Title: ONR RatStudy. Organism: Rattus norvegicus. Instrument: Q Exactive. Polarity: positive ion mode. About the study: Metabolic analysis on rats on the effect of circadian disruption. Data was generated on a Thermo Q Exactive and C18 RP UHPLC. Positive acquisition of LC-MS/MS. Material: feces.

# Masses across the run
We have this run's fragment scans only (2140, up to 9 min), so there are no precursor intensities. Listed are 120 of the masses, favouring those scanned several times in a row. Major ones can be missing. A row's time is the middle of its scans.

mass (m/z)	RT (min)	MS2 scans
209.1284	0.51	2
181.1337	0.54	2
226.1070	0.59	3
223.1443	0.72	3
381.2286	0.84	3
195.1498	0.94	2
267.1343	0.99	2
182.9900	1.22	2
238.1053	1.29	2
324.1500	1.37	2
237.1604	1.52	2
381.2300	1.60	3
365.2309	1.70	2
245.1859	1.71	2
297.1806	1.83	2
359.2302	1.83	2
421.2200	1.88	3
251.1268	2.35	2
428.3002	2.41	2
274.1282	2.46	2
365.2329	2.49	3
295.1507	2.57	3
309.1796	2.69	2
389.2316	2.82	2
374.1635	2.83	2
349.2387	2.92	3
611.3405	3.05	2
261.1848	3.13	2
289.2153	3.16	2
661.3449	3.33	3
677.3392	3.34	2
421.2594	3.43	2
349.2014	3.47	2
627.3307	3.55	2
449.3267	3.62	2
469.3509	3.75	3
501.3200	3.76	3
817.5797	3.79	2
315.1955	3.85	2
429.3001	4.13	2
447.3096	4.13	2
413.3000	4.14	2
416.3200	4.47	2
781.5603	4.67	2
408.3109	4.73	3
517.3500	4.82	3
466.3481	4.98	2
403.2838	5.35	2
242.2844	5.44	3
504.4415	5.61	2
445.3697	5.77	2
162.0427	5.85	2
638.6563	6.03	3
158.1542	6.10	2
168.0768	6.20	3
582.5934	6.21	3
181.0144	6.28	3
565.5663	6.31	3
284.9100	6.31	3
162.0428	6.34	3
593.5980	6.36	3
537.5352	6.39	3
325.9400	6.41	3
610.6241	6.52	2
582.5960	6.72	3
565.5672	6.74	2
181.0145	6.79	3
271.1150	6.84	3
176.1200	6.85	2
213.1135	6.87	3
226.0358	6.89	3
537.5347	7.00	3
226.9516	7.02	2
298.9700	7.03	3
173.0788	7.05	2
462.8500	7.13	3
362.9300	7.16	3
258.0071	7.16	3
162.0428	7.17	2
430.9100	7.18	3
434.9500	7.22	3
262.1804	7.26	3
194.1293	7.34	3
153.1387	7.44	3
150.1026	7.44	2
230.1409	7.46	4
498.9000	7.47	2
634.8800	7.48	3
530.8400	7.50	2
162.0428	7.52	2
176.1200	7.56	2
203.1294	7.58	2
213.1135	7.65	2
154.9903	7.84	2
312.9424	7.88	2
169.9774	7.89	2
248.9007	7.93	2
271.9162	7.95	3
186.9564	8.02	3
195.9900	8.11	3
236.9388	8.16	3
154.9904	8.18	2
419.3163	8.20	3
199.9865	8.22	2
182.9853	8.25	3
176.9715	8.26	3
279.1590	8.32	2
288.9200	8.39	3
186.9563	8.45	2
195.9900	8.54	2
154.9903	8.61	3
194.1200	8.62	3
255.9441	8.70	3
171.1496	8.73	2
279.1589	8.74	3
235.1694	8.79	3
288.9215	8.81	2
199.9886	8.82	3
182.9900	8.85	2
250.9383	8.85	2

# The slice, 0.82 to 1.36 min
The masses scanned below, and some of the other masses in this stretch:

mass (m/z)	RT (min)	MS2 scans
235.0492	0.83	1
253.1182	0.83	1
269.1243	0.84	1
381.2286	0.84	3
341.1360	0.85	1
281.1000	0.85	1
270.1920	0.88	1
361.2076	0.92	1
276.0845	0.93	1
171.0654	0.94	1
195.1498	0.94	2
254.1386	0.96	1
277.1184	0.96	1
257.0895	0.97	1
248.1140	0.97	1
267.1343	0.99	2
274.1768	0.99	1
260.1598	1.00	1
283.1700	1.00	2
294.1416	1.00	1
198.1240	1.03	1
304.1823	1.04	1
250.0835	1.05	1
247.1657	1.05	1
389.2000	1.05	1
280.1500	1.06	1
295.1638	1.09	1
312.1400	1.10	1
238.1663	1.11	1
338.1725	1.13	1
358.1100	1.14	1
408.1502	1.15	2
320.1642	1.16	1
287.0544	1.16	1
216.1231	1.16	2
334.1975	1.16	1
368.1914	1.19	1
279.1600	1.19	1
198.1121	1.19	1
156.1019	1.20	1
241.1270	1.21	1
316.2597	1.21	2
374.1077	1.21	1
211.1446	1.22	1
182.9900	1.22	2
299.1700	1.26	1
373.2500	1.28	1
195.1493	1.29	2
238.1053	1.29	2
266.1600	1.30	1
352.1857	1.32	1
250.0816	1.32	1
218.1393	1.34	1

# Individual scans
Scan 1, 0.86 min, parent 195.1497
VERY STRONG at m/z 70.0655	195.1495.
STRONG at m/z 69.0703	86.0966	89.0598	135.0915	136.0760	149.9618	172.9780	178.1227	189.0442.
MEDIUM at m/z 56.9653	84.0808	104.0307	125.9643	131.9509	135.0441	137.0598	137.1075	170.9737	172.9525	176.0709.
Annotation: Likely formula C11H15NO ([M+NH4]+, ion C11H19N2O+). This scan alone may not settle the call.
Peak assignments:
m/z 69.0703 C5H9+
m/z 70.0655 C4H8N+
m/z 84.0808 C5H10N+
m/z 86.0966 C5H12N+
m/z 135.0915 C8H11N2+ (C3H8O lost)
m/z 136.0760 C8H10NO+ (C3H9N lost)
m/z 137.1075 C8H13N2+ (C3H6O lost)
m/z 178.1227 C11H16NO+ (NH3 lost)
m/z 195.1495 C11H19N2O+ precursor

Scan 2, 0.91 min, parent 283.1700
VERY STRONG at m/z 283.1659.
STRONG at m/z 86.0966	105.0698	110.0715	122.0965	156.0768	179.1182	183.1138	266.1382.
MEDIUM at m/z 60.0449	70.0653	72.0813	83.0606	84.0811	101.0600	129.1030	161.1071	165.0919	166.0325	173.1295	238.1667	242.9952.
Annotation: Fragments with one fitting formula: 161.1071 C10H13N2+, 122.0965 C8H12N+, 105.0698 C8H9+, 86.0966 C5H12N+, 84.0811 C5H10N+, 83.0606 C4H7N2+, 72.0813 C4H10N+, 70.0653 C4H8N+, 60.0449 C2H6NO+. Commonly read as 86.0966 (leucine or isoleucine immonium), 84.0811 (lysine or pipecolate immonium), 70.0653 (proline immonium), though other structures fit.

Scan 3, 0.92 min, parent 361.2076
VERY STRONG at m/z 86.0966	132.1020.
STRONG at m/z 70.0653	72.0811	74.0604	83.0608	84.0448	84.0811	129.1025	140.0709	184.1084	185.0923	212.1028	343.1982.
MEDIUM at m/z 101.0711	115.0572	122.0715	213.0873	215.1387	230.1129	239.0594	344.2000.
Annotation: [M+H]+ of C15H28N4O6; a weak lead is Gln-Thr-Leu, CC(C)CC(NC(=O)C(NC(=O)C(N)CCC(N)=O)C(C)O)C(=O)O or something close to it.
Candidates for C15H28N4O6 [M+H]+, with the chance of each:
Gln-Thr-Leu, CC(C)CC(NC(=O)C(NC(=O)C(N)CCC(N)=O)C(C)O)C(=O)O, p=0.30
Gln-Thr-Ile, CCC(C)C(NC(=O)C(NC(=O)C(N)CCC(N)=O)C(C)O)C(=O)O, p=0.11
something else, p=0.59
Peak assignments:
m/z 70.0653 C4H8N+
m/z 72.0811 C4H10N+
m/z 74.0604 C3H8NO+
m/z 83.0608 C4H7N2+
m/z 84.0448 C4H6NO+
m/z 84.0811 C5H10N+
m/z 86.0966 C5H12N+
m/z 101.0711 C4H9N2O+
m/z 122.0715 C6H8N3+
m/z 129.1025 C6H13N2O+
m/z 132.1020 C6H14NO2+
m/z 140.0709 C7H10NO2+
m/z 184.1084 C8H14N3O2+
m/z 185.0923 C8H13N2O3+
m/z 212.1028 C9H14N3O3+
m/z 213.0873 C9H13N2O4+
m/z 215.1387 C10H19N2O3+
m/z 230.1129 C9H16N3O4+
m/z 343.1982 C15H27N4O5+ (H2O lost)

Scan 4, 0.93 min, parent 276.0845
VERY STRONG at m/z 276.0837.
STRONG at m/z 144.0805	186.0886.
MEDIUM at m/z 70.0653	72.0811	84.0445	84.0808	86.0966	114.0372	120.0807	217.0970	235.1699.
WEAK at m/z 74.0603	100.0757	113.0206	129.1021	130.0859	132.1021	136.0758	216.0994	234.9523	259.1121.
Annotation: [M+Na]+ of C12H15NO5; a weak lead is N-Lactoyl-tyrosine (N-Lac-Tyr), CC(O)C(=O)NC(Cc1ccc(O)cc1)C(=O)O or something close to it. Class: Carboxylic acids and derivatives.
Peak assignments:
m/z 70.0653 C4H8N+
m/z 72.0811 C4H10N+
m/z 74.0603 C3H8NO+
m/z 84.0445 C4H6NO+
m/z 84.0808 C5H10N+
m/z 86.0966 C5H12N+
m/z 100.0757 C5H10NO+
m/z 113.0206 C3H6NaO3+
m/z 120.0807 C8H10N+
m/z 130.0859 C6H12NO2+
m/z 136.0758 C8H10NO+
m/z 144.0805 C10H10N+
m/z 186.0886 C10H13NNaO+ (C2H2O4 lost)
m/z 276.0837 C12H15NNaO5+ precursor

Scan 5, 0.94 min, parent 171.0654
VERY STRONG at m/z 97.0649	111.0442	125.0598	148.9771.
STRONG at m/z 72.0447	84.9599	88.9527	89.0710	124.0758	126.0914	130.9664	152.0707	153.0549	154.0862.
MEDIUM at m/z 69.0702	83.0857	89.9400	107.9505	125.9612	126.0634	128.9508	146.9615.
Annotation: Likely formula C8H10O4 ([M+H]+, ion C8H11O4+). Some main peaks are unassigned, so the spectrum may be mixed.

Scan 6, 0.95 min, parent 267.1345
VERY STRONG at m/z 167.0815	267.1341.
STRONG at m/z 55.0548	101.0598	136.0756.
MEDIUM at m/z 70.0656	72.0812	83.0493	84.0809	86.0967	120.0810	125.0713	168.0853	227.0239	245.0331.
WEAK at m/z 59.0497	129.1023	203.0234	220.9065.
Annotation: Best ion formula, uncertain: C13H19N2O4+.
Peak assignments:
m/z 55.0548 C4H7+
m/z 59.0497 C3H7O+
m/z 70.0656 C4H8N+
m/z 72.0812 C4H10N+
m/z 83.0493 C5H7O+
m/z 84.0809 C5H10N+
m/z 86.0967 C5H12N+
m/z 101.0598 C5H9O2+
m/z 120.0810 C8H10N+
m/z 125.0713 C6H9N2O+
m/z 129.1023 C6H13N2O+
m/z 136.0756 C8H10NO+
m/z 167.0815 C8H11N2O2+
m/z 267.1341 C13H19N2O4+ precursor

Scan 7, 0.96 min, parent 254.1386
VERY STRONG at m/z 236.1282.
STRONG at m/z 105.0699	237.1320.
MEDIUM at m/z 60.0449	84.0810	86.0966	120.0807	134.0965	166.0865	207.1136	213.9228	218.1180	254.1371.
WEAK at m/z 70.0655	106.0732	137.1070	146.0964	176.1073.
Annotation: Likely formula C13H19NO4 ([M+H]+, ion C13H20NO4+).
Peak assignments:
m/z 60.0449 C2H6NO+
m/z 84.0810 C5H10N+
m/z 86.0966 C5H12N+
m/z 105.0699 C8H9+
m/z 120.0807 C8H10N+
m/z 134.0965 C9H12N+
m/z 166.0865 C9H12NO2+ (C4H8O2 lost)
m/z 218.1180 C13H16NO2+ (2 H2O lost)
m/z 236.1282 C13H18NO3+ (H2O lost)
m/z 254.1371 C13H20NO4+ precursor

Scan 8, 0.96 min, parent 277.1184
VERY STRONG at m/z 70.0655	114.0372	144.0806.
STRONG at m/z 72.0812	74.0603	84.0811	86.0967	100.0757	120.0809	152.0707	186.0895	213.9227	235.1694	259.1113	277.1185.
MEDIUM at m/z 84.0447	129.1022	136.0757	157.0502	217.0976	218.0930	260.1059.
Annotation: Best ion formula, uncertain: C14H17N2O4+.
Peak assignments:
m/z 70.0655 C4H8N+
m/z 72.0812 C4H10N+
m/z 74.0603 C3H8NO+
m/z 84.0447 C4H6NO+
m/z 84.0811 C5H10N+
m/z 86.0967 C5H12N+
m/z 100.0757 C5H10NO+
m/z 120.0809 C8H10N+
m/z 129.1022 C6H13N2O+
m/z 136.0757 C8H10NO+
m/z 144.0806 C10H10N+
m/z 152.0707 C8H10NO2+
m/z 157.0502 C7H9O4+
m/z 217.0976 C12H13N2O2+ (C2H4O2 lost)
m/z 218.0930 C13H14O3+•
m/z 277.1185 C14H17N2O4+ precursor

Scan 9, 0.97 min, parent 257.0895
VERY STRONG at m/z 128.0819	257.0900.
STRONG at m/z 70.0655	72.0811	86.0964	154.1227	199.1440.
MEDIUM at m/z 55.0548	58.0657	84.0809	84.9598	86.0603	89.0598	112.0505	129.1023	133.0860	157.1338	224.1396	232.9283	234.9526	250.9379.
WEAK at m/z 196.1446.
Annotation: Fragments with one fitting formula: 89.0598 C4H9O2+, 86.0964 C5H12N+, 86.0603 C4H8NO+, 84.0809 C5H10N+, 72.0811 C4H10N+, 70.0655 C4H8N+, 58.0657 C3H8N+. Commonly read as 86.0964 (leucine or isoleucine immonium), 70.0655 (proline immonium), though other structures fit.

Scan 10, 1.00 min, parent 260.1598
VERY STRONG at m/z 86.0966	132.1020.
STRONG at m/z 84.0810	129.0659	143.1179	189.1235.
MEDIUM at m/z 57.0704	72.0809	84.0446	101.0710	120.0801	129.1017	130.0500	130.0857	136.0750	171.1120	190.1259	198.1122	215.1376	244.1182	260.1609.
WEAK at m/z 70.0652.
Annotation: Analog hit: Gly-Ile | CCC(C)C(NC(=O)CN)C(=O)O | [M+H]+ | delta +71.0371 | +C3H5NO. (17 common, 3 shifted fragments) Formula C11H21N3O4, [M+H]+. The link is tentative.
Peak assignments:
m/z 70.0652 C4H8N+
m/z 72.0809 C4H10N+
m/z 84.0446 C4H6NO+
m/z 84.0810 C5H10N+
m/z 86.0966 C5H12N+
m/z 120.0801 C8H10N+
m/z 129.1017 C6H13N2O+
m/z 130.0500 C5H8NO3+
m/z 130.0857 C6H12NO2+
m/z 132.1020 C6H14NO2+
m/z 143.1179 C7H15N2O+
m/z 171.1120 C8H15N2O2+ (C3H7NO2 lost)
m/z 189.1235 C8H17N2O3+ (C3H5NO lost)
m/z 260.1609 C11H22N3O4+ precursor

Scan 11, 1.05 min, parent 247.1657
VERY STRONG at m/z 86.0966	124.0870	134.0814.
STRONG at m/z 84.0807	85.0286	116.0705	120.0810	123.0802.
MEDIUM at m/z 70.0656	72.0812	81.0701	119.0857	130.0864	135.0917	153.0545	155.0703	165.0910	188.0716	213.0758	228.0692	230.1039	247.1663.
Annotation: Best ion formula, uncertain: C11H23N2O4+.
Peak assignments:
m/z 70.0656 C4H8N+
m/z 72.0812 C4H10N+
m/z 81.0701 C6H9+
m/z 84.0807 C5H10N+
m/z 85.0286 C4H5O2+
m/z 86.0966 C5H12N+
m/z 116.0705 C5H10NO2+
m/z 119.0857 C9H11+
m/z 120.0810 C8H10N+
m/z 123.0802 C8H11O+
m/z 130.0864 C6H12NO2+
m/z 134.0814 C5H12NO3+
m/z 135.0917 C8H11N2+
m/z 155.0703 C8H11O3+
m/z 165.0910 C10H13O2+
m/z 247.1663 C11H23N2O4+ precursor

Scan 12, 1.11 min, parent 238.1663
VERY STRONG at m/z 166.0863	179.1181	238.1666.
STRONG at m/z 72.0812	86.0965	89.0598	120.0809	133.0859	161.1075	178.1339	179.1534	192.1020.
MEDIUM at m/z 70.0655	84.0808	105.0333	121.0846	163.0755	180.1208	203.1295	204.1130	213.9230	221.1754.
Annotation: Best ion formula, uncertain: C10H24NO5+. The call may need more than this one scan.

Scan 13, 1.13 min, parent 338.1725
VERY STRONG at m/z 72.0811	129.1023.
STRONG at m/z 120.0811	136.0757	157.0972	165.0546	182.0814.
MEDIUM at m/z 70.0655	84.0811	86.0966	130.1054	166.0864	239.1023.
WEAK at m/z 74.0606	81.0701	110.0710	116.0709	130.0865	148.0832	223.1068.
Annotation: Likely formula C16H23N3O5 ([M+H]+, ion C16H24N3O5+).
Candidates for C16H23N3O5 [M+H]+, with the chance of each:
Gly-Val-Tyr, CC(C)C(NC(=O)CN)C(=O)NC(Cc1ccc(O)cc1)C(=O)O, p=0.19
Val-Gly-Tyr, CC(C)C(N)C(=O)NCC(=O)NC(Cc1ccc(O)cc1)C(=O)O, p=0.04
something else, p=0.77
Peak assignments:
m/z 70.0655 C4H8N+
m/z 72.0811 C4H10N+
m/z 84.0811 C5H10N+
m/z 86.0966 C5H12N+
m/z 120.0811 C8H10N+
m/z 129.1023 C6H13N2O+
m/z 136.0757 C8H10NO+
m/z 157.0972 C7H13N2O2+
m/z 165.0546 C9H9O3+
m/z 166.0864 C9H12NO2+
m/z 182.0814 C9H12NO3+
m/z 239.1023 C11H15N2O4+ (C5H9NO lost)

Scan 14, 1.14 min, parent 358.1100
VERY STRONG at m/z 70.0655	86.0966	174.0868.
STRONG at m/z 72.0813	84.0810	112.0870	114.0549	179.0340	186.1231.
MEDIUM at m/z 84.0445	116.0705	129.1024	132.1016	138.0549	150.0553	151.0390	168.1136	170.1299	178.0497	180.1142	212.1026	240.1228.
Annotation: Fragments with one fitting formula: 174.0868 C6H12N3O3+, 116.0705 C5H10NO2+, 114.0549 C5H8NO2+, 86.0966 C5H12N+, 84.0810 C5H10N+, 84.0445 C4H6NO+, 72.0813 C4H10N+, 70.0655 C4H8N+. Commonly read as 86.0966 (leucine or isoleucine immonium), 84.0810 (lysine or pipecolate immonium), 70.0655 (proline immonium), though other structures fit.

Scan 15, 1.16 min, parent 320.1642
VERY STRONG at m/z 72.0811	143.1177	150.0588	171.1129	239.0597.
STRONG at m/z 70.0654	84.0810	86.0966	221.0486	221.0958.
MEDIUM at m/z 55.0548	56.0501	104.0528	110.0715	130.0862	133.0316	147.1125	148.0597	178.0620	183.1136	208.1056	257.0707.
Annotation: Likely formula C13H25N3O4S ([M+H]+, ion C13H26N3O4S+).
Candidates for C13H25N3O4S [M+H]+, with the chance of each:
Val-Ala-Met, CSCCC(NC(=O)C(C)NC(=O)C(N)C(C)C)C(=O)O, p=0.46
something else, p=0.54
Peak assignments:
m/z 55.0548 C4H7+
m/z 56.0501 C3H6N+
m/z 70.0654 C4H8N+
m/z 72.0811 C4H10N+
m/z 84.0810 C5H10N+
m/z 86.0966 C5H12N+
m/z 104.0528 C4H10NS+
m/z 110.0715 C5H8N3+
m/z 130.0862 C6H12NO2+
m/z 133.0316 C5H9O2S+
m/z 143.1177 C7H15N2O+
m/z 147.1125 C6H15N2O2+
m/z 148.0597 C5H10NO4+
m/z 150.0588 C5H12NO2S+
m/z 171.1129 C8H15N2O2+
m/z 183.1136 C9H15N2O2+
m/z 221.0958 C8H17N2O3S+ (C5H9NO lost)

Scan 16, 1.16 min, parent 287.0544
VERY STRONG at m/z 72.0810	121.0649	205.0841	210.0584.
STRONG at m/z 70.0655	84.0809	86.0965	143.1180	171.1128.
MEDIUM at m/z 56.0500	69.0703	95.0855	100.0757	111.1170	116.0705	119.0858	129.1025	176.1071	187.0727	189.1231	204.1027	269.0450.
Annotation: Neutral losses: H2O to 269.0450. Fragments with one fitting formula: 119.0858 C9H11+, 116.0705 C5H10NO2+, 86.0965 C5H12N+, 84.0809 C5H10N+, 72.0810 C4H10N+, 70.0655 C4H8N+, 69.0703 C5H9+, 56.0500 C3H6N+. Commonly read as 86.0965 (leucine or isoleucine immonium), 84.0809 (lysine or pipecolate immonium), 70.0655 (proline immonium), though other structures fit.

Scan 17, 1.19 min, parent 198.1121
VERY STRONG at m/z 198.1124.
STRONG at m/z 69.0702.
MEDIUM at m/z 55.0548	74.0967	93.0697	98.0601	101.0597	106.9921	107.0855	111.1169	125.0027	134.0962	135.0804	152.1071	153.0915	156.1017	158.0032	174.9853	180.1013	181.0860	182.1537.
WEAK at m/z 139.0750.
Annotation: Likely formula C10H15NO3 ([M+H]+, ion C10H16NO3+).
Candidates for C10H15NO3 [M+H]+, with the chance of each:
Mutanocyclin, CC(=O)C1=C(O)C(CC(C)C)NC1=O, p=0.07
1,7-octadienoylglycine, C=CCCCCC(C=O)=NCC(=O)O, p=0.06
something else, p=0.87
Peak assignments:
m/z 55.0548 C4H7+
m/z 69.0702 C5H9+
m/z 74.0967 C4H12N+
m/z 93.0697 C7H9+
m/z 98.0601 C5H8NO+
m/z 101.0597 C5H9O2+ (C5H7NO lost)
m/z 107.0855 C8H11+ (C2H5NO3 lost)
m/z 111.1169 C8H15+ (C2HNO3 lost)
m/z 134.0962 C9H12N+ (CH2O2 + H2O lost)
m/z 135.0804 C9H11O+ (CH5NO2 lost)
m/z 139.0750 C8H11O2+ (C2H5NO lost)
m/z 152.1071 C9H14NO+ (CH2O2 lost)
m/z 153.0915 C9H13O2+ (CH3NO lost)
m/z 156.1017 C8H14NO2+ (C2H2O lost)
m/z 180.1013 C10H14NO2+ (H2O lost)
m/z 181.0860 C10H13O3+ (NH3 lost)
m/z 198.1124 C10H16NO3+ precursor

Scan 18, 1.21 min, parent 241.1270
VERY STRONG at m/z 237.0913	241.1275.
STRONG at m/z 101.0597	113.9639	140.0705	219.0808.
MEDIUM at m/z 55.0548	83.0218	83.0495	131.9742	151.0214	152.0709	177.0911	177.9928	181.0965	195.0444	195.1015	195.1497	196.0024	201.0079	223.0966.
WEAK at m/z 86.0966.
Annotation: Fragments with one fitting formula: 86.0966 C5H12N+, 55.0548 C4H7+.

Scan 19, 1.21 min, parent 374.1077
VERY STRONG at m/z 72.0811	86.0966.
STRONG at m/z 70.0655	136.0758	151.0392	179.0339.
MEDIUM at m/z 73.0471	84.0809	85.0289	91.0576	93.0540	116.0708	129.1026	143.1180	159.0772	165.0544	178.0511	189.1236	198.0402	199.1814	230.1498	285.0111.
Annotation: Fragments with one fitting formula: 116.0708 C5H10NO2+, 93.0540 C3H9O3+, 86.0966 C5H12N+, 85.0289 C4H5O2+, 84.0809 C5H10N+, 72.0811 C4H10N+, 70.0655 C4H8N+. Commonly read as 86.0966 (leucine or isoleucine immonium), 70.0655 (proline immonium), though other structures fit.

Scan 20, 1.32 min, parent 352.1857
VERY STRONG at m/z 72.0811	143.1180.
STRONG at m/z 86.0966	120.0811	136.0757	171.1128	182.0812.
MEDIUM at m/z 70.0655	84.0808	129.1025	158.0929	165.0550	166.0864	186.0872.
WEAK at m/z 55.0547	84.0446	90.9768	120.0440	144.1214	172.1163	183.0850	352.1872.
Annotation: Likely formula C17H25N3O5 ([M+H]+, ion C17H26N3O5+).
Candidates for C17H25N3O5 [M+H]+, with the chance of each:
Ala-Val-Tyr, CC(N)C(=O)NC(C(=O)NC(Cc1ccc(O)cc1)C(=O)O)C(C)C, p=0.51
Val-Ala-Tyr, CC(NC(=O)C(N)C(C)C)C(=O)NC(Cc1ccc(O)cc1)C(=O)O, p=0.10
Gly-Leu-Tyr, CC(C)CC(NC(=O)CN)C(=O)NC(Cc1ccc(O)cc1)C(=O)O, p=0.08
something else, p=0.31
Peak assignments:
m/z 70.0655 C4H8N+
m/z 72.0811 C4H10N+
m/z 84.0808 C5H10N+
m/z 86.0966 C5H12N+
m/z 120.0811 C8H10N+
m/z 129.1025 C6H13N2O+
m/z 136.0757 C8H10NO+
m/z 143.1180 C7H15N2O+
m/z 158.0929 C6H12N3O2+
m/z 165.0550 C9H9O3+
m/z 166.0864 C9H12NO2+
m/z 171.1128 C8H15N2O2+
m/z 182.0812 C9H12NO3+
m/z 186.0872 C7H12N3O3+
m/z 352.1872 C17H26N3O5+ precursor

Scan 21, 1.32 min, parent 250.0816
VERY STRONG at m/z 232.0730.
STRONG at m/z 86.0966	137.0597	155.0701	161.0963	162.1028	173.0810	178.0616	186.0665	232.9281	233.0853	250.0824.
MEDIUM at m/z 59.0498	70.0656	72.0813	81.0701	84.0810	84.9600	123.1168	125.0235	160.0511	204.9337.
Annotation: Ion formula C11H12N3O4+; adduct and structure open.
Peak assignments:
m/z 59.0498 C3H7O+
m/z 70.0656 C4H8N+
m/z 81.0701 C6H9+
m/z 125.0235 C6H5O3+
m/z 137.0597 C8H9O2+
m/z 155.0701 C8H11O3+ (C3HN3O lost)
m/z 160.0511 C8H6N3O+ (C3H6O3 lost)
m/z 162.1028 C9H12N3+ (C2O4 lost)
m/z 178.0616 C8H8N3O2+ (C3H4O2 lost)
m/z 186.0665 C10H8N3O+ (CH2O2 + H2O lost)
m/z 232.0730 C11H10N3O3+ (H2O lost)
m/z 250.0824 C11H12N3O4+ precursor

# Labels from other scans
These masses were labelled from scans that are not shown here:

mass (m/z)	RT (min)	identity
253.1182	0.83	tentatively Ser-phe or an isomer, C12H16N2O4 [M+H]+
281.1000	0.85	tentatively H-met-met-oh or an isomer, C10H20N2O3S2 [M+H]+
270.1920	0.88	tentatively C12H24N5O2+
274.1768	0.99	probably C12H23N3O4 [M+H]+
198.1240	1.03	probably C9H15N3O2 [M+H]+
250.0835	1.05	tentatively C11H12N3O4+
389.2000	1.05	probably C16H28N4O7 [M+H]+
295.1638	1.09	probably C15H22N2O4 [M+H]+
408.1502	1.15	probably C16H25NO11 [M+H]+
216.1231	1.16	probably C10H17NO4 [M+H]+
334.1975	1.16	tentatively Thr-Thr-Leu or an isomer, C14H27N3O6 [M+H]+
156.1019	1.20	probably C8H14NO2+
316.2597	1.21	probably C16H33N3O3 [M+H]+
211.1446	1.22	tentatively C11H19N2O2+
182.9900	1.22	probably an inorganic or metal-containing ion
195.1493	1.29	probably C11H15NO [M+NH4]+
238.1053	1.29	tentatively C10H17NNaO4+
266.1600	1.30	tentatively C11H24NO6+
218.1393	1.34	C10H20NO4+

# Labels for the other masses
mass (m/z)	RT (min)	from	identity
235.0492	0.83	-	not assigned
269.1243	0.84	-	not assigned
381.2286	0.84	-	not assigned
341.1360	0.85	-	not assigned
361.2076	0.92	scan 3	tentatively Gln-Thr-Leu or an isomer, C15H28N4O6 [M+H]+
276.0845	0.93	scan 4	tentatively N-Lactoyl-tyrosine (N-Lac-Tyr) or an isomer, C12H15NO5 [M+Na]+
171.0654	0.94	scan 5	probably C8H10O4 [M+H]+ (the spectrum may be mixed)
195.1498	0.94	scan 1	probably C11H15NO [M+NH4]+
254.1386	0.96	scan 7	probably C13H19NO4 [M+H]+
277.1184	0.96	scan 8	tentatively C14H17N2O4+
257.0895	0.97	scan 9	not assigned
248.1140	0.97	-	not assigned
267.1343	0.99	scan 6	tentatively C13H19N2O4+
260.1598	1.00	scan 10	probably C11H21N3O4 [M+H]+
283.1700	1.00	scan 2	not assigned
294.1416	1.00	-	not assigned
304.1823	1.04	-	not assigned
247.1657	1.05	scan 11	tentatively C11H23N2O4+
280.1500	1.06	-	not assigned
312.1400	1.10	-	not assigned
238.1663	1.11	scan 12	tentatively C10H24NO5+
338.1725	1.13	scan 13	probably C16H23N3O5 [M+H]+
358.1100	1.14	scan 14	not assigned
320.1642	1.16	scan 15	probably C13H25N3O4S [M+H]+
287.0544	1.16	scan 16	not assigned
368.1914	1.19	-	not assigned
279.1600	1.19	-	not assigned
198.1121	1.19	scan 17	probably C10H15NO3 [M+H]+
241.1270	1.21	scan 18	not assigned
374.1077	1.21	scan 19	not assigned
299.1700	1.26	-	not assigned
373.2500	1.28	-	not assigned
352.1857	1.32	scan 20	probably C17H25N3O5 [M+H]+
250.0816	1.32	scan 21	C11H12N3O4+